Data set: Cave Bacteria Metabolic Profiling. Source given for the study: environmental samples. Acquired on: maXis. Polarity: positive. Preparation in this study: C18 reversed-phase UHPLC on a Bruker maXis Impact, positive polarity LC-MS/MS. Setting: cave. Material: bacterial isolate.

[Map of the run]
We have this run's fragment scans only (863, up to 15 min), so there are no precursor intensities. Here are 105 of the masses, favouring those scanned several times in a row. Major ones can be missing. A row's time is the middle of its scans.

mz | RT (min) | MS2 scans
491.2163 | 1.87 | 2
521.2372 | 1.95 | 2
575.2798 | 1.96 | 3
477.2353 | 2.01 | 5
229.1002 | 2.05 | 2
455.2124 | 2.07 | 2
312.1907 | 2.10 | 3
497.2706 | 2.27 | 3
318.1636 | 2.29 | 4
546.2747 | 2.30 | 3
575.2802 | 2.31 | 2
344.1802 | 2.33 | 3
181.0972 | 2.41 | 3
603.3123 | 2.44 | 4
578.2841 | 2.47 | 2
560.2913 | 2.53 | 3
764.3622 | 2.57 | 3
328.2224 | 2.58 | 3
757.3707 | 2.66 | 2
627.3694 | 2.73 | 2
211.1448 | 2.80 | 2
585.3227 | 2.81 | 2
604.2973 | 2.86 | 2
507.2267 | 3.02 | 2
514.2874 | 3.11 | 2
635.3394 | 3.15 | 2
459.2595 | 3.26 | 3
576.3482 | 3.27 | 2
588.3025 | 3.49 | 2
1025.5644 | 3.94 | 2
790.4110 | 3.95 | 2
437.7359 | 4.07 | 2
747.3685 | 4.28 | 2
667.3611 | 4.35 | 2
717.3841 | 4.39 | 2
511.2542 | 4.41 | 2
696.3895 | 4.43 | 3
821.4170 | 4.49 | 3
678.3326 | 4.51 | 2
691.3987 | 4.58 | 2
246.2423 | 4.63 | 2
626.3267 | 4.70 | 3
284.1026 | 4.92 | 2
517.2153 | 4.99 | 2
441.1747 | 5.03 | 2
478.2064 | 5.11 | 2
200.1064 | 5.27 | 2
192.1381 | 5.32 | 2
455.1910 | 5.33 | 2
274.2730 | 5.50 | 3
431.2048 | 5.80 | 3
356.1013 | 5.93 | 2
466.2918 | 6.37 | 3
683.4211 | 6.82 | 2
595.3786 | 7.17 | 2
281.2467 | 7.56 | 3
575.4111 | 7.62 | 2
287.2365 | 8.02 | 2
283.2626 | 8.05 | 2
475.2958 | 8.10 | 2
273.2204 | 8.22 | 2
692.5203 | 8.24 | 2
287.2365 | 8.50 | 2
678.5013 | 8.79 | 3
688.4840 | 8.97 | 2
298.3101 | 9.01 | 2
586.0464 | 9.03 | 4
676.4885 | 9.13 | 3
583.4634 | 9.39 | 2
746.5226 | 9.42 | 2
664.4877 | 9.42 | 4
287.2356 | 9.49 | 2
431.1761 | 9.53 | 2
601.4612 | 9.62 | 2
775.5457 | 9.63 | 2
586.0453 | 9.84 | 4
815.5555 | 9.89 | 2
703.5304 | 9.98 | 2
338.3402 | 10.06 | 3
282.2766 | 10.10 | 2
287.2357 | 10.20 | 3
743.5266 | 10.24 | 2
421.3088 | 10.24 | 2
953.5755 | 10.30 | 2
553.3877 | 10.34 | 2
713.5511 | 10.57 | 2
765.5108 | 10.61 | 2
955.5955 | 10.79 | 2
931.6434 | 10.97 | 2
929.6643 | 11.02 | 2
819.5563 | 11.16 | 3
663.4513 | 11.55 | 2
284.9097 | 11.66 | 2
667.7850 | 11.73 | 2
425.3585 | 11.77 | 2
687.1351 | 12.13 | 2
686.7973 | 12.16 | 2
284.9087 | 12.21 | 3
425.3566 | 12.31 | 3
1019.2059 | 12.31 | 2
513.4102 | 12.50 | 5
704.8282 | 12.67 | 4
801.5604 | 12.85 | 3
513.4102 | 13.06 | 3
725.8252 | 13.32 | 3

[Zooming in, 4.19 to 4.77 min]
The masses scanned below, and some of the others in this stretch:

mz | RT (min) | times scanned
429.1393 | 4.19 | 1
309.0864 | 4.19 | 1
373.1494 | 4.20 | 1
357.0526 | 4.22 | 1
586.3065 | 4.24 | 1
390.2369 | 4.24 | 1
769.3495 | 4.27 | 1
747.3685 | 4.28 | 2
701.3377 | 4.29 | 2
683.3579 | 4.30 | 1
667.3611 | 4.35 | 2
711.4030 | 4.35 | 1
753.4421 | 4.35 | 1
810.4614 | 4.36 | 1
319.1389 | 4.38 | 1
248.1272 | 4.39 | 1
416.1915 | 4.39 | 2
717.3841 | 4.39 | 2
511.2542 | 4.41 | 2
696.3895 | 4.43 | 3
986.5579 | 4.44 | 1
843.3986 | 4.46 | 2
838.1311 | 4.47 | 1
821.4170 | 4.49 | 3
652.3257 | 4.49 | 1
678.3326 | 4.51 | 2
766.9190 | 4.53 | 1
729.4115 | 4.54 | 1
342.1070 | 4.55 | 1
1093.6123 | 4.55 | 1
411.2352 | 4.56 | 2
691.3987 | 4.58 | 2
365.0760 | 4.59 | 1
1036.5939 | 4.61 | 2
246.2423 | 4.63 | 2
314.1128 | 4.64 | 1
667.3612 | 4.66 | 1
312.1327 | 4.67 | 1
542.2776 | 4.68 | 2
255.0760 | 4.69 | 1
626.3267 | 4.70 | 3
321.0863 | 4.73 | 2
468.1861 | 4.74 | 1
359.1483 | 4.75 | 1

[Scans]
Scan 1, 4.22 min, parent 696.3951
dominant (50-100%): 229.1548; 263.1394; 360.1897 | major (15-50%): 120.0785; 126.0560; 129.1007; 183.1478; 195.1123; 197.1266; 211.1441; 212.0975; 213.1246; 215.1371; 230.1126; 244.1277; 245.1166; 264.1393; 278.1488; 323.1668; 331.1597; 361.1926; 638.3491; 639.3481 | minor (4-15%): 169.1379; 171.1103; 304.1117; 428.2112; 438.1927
No confident match or formula.

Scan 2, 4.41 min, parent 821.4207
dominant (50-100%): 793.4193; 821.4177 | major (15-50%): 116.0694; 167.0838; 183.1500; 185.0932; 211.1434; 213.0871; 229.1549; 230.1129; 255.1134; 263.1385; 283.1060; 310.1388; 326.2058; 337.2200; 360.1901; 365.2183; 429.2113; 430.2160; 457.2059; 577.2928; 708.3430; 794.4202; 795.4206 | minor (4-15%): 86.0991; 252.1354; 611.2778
Ion C41H57N8O10+, likely [M+H]+ of C41H56N8O10; structure open.
Annotated peaks:
  821.4177 precursor
  793.4193 C40H57N8O9+ (loss of CO)
  252.1354 C12H18N3O3+
  185.0932 C8H13N2O3+
  183.1500 C10H19N2O+
  167.0838 C13H11+

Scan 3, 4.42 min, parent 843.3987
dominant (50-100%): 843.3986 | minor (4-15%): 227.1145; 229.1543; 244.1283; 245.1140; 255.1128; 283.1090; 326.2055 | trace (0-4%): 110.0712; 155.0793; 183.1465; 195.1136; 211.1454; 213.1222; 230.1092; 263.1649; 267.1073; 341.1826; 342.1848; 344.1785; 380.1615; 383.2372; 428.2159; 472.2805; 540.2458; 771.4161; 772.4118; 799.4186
Comes out with scan 2, and the two masses fit one molecule, C41H56N8O10, as [M+H]+ there and [M+Na]+ here. The ion is then C41H56N8NaO10+.
Annotated peaks:
  843.3986 precursor
  799.4186 C40H56N8NaO8+ (loss of CO2)
  183.1465 C8H20N2NaO+
  110.0712 C5H8N3+

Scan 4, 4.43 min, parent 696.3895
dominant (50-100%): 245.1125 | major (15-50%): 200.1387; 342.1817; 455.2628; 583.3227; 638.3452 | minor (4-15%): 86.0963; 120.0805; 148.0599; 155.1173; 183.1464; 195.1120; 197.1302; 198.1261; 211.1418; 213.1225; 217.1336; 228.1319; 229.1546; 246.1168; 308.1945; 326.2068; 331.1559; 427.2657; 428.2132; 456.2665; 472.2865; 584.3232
Fragments with one fitting formula: 86.0963 C5H12N+.

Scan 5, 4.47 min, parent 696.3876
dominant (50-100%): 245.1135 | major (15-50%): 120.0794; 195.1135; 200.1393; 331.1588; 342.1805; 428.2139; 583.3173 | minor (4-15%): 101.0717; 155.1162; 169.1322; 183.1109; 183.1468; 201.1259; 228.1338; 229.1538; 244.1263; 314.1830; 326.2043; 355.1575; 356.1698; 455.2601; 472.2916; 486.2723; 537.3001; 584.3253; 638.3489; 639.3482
Fragments with one fitting formula: 101.0717 C4H9N2O+.

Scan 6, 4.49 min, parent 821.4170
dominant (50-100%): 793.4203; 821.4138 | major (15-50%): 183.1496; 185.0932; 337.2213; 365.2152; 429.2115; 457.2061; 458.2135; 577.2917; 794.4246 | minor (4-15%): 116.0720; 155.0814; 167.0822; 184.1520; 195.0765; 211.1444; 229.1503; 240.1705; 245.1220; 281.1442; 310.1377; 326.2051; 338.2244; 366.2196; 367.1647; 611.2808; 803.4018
Ion C41H57N8O10+, likely [M+H]+ of C41H56N8O10; structure open.
Annotated peaks:
  821.4138 precursor
  803.4018 C41H55N8O9+ (loss of H2O)
  793.4203 C40H57N8O9+ (loss of CO)
  240.1705 C12H22N3O2+
  211.1444 C11H19N2O2+
  195.0765 C9H11N2O3+
  185.0932 C8H13N2O3+
  183.1496 C10H19N2O+
  167.0822 C8H11N2O2+
  155.0814 C7H11N2O2+
  116.0720 C5H10NO2+

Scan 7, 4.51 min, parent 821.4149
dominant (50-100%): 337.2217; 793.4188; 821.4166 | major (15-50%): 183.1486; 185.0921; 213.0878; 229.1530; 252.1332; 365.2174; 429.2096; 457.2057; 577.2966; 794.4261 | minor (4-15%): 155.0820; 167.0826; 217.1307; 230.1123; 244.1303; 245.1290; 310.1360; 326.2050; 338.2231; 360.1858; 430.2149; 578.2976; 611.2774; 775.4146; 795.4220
Ion C41H57N8O10+, likely [M+H]+ of C41H56N8O10; structure open.
Annotated peaks:
  821.4166 precursor
  775.4146 C40H55N8O8+ (loss of CH2O2)
  217.1307 C8H17N4O3+
  185.0921 C8H13N2O3+
  183.1486 C10H19N2O+
  167.0826 C8H11N2O2+
  155.0820 C7H11N2O2+

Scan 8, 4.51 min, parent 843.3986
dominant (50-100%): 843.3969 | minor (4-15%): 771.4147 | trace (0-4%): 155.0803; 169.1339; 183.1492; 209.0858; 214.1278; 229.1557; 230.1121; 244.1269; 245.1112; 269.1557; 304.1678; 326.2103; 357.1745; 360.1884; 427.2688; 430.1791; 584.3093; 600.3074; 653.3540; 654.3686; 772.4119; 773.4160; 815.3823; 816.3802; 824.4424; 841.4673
Comes out with scan 2, and together they fit one molecule, C41H56N8O10, as [M+H]+ there and [M+Na]+ here. That would make the ion C41H56N8NaO10+.
Annotated peaks:
  843.3969 precursor
  183.1492 C10H19N2O+
  169.1339 C9H17N2O+

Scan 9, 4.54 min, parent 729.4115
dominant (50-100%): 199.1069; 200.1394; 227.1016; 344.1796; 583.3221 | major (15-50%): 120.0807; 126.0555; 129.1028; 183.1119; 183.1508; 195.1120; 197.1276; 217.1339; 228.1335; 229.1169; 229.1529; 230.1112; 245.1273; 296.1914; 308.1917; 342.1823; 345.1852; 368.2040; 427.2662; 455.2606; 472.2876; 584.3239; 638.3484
Mass differences fit C3H9NO2 to 638.3484.

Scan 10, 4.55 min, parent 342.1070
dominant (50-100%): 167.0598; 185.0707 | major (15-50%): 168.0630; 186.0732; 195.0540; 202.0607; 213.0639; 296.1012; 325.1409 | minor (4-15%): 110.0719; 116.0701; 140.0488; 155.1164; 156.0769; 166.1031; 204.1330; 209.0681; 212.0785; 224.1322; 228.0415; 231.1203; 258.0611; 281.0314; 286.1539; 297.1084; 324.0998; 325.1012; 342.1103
Ion C17H16N3O5+, likely [M+H]+ of C17H15N3O5; structure open.
Ranked candidates for C17H15N3O5 [M+H]+:
  O=C(O)CCC(NC(=O)c1cc2c(cn1)[nH]c1ccccc12)C(=O)O (in silico) 0.09
  O=C(O)CCC(NC(=O)c1nccc2c1[nH]c1ccccc12)C(=O)O (in silico) 0.04
  something else 0.87
Annotated peaks:
  342.1103 precursor
  324.0998 C17H14N3O4+ (loss of H2O)
  296.1012 C16H14N3O3+ (loss of CH2O2)
  228.0415 C11H6N3O3+ (loss of C6H10O2)
  202.0607 C10H8N3O2+ (loss of C7H8O3)
  195.0540 C12H7N2O+ (loss of C5H9NO4)
  185.0707 C11H9N2O+ (loss of C6H7NO4)
  167.0598 C11H7N2+ (loss of C6H9NO5)
  156.0769 C6H10N3O2+ (loss of C11H6O3)
  140.0488 C10H6N+
  116.0701 C5H10NO2+
  110.0719 C5H8N3+

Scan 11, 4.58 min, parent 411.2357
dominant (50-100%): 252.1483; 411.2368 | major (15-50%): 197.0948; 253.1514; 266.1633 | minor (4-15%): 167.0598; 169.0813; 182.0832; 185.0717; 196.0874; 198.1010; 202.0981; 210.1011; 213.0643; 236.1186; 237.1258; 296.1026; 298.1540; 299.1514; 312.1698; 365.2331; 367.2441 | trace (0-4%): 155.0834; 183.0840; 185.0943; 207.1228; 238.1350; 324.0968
Unassigned.

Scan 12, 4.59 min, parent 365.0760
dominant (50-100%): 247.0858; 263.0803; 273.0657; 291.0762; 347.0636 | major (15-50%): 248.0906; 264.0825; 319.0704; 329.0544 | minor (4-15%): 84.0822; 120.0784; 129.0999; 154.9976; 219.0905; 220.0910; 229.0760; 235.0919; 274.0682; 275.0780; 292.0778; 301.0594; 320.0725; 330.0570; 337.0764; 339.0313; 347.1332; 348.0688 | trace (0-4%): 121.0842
Ion formula probably C19H13N2O6+.
Annotated peaks:
  347.0636 C19H11N2O5+ (loss of H2O)
  319.0704 C18H11N2O4+ (loss of CH2O2)
  291.0762 C17H11N2O3+ (loss of C2H2O3)
  273.0657 C17H9N2O2+ (loss of C2H4O4)
  263.0803 C16H11N2O2+ (loss of C3H2O4)
  247.0858 C16H11N2O+ (loss of C3H2O5)
  229.0760 C16H9N2+ (loss of C3H4O6)
  219.0905 C15H11N2+ (loss of C4H2O6)

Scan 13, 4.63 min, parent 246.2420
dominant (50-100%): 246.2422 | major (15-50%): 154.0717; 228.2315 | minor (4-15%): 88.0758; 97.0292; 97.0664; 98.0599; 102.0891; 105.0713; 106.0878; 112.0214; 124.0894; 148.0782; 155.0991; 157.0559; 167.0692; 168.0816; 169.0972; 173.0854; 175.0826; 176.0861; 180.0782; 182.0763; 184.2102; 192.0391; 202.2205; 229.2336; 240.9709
Ion formula probably C14H32NO2+.

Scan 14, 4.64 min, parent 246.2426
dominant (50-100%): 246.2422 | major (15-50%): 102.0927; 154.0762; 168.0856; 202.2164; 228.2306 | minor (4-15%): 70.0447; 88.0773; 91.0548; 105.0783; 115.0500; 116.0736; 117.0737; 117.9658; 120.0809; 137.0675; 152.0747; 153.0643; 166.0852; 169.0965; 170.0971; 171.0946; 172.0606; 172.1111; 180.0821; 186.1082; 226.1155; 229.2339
Ion formula probably C14H32NO2+.

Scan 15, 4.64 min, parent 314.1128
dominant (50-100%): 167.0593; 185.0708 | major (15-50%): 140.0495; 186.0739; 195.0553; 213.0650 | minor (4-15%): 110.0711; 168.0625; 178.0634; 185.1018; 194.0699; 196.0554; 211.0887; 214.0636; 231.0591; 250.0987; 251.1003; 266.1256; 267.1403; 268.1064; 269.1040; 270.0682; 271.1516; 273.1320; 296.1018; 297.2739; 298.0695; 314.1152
[M+H]+ of C16H15N3O4; best candidate, uncertain: CC(O)C(NC(=O)c1cc2c(cn1)[nH]c1ccccc12)C(=O)O.
Ranked candidates for C16H15N3O4 [M+H]+:
  CC(O)C(NC(=O)c1cc2c(cn1)[nH]c1ccccc12)C(=O)O 0.58
  CC(O)C(NC(=O)c1nccc2c1[nH]c1ccccc12)C(=O)O (in silico) 0.04
  something else 0.38
Annotated peaks:
  314.1152 precursor
  296.1018 C16H14N3O3+ (loss of H2O)
  268.1064 C15H14N3O2+ (loss of CH2O2)
  250.0987 C15H12N3O+ (loss of CH2O2 + H2O)
  213.0650 C12H9N2O2+ (loss of C4H7NO2)
  211.0887 C13H11N2O+ (loss of C3H5NO3)
  195.0553 C12H7N2O+ (loss of C4H9NO3)
  194.0699 C12H8N3+ (loss of C4H8O4)
  185.0708 C11H9N2O+ (loss of C5H7NO3)
  167.0593 C11H7N2+ (loss of C5H9NO4)
  140.0495 C10H6N+ (loss of C6H10N2O4)
  110.0711 C5H8N3+

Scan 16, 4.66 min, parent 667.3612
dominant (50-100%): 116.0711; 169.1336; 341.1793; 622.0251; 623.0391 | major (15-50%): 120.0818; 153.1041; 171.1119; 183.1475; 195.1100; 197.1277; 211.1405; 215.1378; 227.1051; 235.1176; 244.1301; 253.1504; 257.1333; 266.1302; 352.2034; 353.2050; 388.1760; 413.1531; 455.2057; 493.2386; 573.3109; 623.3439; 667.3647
Ion formula probably C34H48N7O7+. The selected precursor is its M+1 isotope peak.

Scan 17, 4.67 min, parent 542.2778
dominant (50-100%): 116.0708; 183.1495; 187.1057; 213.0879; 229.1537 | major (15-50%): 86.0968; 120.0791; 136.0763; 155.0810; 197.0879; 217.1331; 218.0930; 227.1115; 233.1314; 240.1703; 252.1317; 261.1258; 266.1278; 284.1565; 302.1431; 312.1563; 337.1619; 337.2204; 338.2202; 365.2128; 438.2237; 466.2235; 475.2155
Fragments with one fitting formula: 116.0708 C5H10NO2+, 86.0968 C5H12N+. Possible markers: 86.0968 (leucine or isoleucine immonium).

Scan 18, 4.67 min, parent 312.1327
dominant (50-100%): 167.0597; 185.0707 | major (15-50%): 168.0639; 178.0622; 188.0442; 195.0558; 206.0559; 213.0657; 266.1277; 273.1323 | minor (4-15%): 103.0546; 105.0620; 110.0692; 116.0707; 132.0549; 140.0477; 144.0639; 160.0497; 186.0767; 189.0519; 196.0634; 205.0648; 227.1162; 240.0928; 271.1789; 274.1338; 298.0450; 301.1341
[M+H]+ of C17H17N3O3; best candidate, uncertain: CC(C)C(NC(=O)c1cc2c(cn1)[nH]c1ccccc12)C(=O)O.
Ranked candidates for C17H17N3O3 [M+H]+:
  CC(C)C(NC(=O)c1cc2c(cn1)[nH]c1ccccc12)C(=O)O 0.69
  something else 0.31
Annotated peaks:
  266.1277 C16H16N3O+ (loss of CH2O2)
  227.1162 C14H15N2O+ (loss of C3H3NO2)
  213.0657 C12H9N2O2+ (loss of C5H9NO)
  206.0559 C9H8N3O3+ (loss of C8H10)
  205.0648 C15H9O+ (loss of C2H9N3O2)
  195.0558 C12H7N2O+ (loss of C5H11NO2)
  188.0442 C9H6N3O2+ (loss of C8H12O)
  185.0707 C11H9N2O+ (loss of C6H9NO2)
  178.0622 C8H8N3O2+ (loss of C9H10O)
  167.0597 C11H7N2+ (loss of C6H11NO3)
  160.0497 C8H6N3O+ (loss of C9H12O2)
  144.0639 C6H10NO3+ (loss of C11H8N2)
  132.0549 C7H6N3+ (loss of C10H12O3)
  116.0707 C5H10NO2+ (loss of C12H8N2O)
  103.0546 C8H7+

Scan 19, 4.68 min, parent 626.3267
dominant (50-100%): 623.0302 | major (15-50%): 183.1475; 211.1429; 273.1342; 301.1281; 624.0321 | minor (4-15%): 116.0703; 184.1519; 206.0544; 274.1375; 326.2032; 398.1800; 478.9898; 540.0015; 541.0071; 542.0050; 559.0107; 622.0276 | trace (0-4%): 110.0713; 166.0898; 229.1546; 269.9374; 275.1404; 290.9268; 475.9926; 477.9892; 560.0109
Ion C31H44N7O7+, likely [M+H]+ of C31H43N7O7; structure open. Some main peaks are unassigned, so the spectrum may be mixed.

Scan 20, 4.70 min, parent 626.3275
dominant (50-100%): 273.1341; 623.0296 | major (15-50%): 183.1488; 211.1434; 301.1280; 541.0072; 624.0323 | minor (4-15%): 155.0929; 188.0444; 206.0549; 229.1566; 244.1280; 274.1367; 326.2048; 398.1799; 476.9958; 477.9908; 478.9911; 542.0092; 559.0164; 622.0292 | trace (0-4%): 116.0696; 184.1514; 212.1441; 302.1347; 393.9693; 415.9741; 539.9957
Ion C31H44N7O7+, likely [M+H]+ of C31H43N7O7; structure open. Some main peaks are unassigned, so the spectrum may be mixed.

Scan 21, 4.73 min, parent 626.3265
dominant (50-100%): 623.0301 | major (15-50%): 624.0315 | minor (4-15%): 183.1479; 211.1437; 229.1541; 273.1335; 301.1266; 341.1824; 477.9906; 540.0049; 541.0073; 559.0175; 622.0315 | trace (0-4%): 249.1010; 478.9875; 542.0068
Ion C31H44N7O7+, likely [M+H]+ of C31H43N7O7; structure open. Some main peaks are unassigned, so the spectrum may be mixed.

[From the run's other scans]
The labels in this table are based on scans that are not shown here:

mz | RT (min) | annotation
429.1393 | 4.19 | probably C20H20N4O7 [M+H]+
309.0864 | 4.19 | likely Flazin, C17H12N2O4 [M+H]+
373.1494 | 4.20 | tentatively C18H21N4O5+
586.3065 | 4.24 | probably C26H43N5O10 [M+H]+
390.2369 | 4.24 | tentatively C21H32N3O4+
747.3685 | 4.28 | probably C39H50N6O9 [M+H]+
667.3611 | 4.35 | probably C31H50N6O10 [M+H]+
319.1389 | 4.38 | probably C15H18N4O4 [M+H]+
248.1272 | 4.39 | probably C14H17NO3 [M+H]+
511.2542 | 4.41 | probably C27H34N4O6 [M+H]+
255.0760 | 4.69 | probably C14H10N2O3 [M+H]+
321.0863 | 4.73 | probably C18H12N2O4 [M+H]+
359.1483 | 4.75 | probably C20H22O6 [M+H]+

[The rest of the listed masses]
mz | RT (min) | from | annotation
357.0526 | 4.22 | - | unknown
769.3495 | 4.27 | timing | probably [M+Na]+ of the molecule that gives 747.3685 (C39H50N6O9)
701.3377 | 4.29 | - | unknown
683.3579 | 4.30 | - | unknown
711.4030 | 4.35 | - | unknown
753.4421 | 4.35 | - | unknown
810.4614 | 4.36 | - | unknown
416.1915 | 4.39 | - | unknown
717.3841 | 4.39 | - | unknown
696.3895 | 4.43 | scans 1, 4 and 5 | unknown
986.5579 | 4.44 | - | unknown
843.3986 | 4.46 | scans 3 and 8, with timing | probably [M+Na]+ of the molecule that gives 821.4170 (C41H56N8O10)
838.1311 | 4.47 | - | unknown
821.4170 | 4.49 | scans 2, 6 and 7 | probably C41H56N8O10 [M+H]+
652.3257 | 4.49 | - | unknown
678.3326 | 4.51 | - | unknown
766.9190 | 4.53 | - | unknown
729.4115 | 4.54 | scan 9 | unknown
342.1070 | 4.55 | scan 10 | probably C17H15N3O5 [M+H]+
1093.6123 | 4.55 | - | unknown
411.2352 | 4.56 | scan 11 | unknown
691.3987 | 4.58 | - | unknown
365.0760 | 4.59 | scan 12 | tentatively C19H13N2O6+
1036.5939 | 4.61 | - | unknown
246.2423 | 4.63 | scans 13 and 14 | tentatively C14H32NO2+
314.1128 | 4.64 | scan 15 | tentatively CC(O)C(NC(=O)c1cc2c(cn1)[nH]c1ccccc12)C(=O)O, C16H15N3O4 [M+H]+
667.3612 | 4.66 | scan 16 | perhaps an isotope peak of C34H48N7O7+
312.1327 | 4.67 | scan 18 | tentatively CC(C)C(NC(=O)c1cc2c(cn1)[nH]c1ccccc12)C(=O)O, C17H17N3O3 [M+H]+
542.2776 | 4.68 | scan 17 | unknown
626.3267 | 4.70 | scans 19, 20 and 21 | probably C31H43N7O7 [M+H]+ (the spectrum may be mixed)
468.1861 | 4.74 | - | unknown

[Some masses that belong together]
- At 4.28 min, 2 masses probably come from one molecule, C39H50N6O9: 747.3685 [M+H]+ and 769.3495 [M+Na]+.
- At 4.49 min, 2 masses probably come from one molecule, C41H56N8O10: 821.4170 [M+H]+ and 843.3986 [M+Na]+.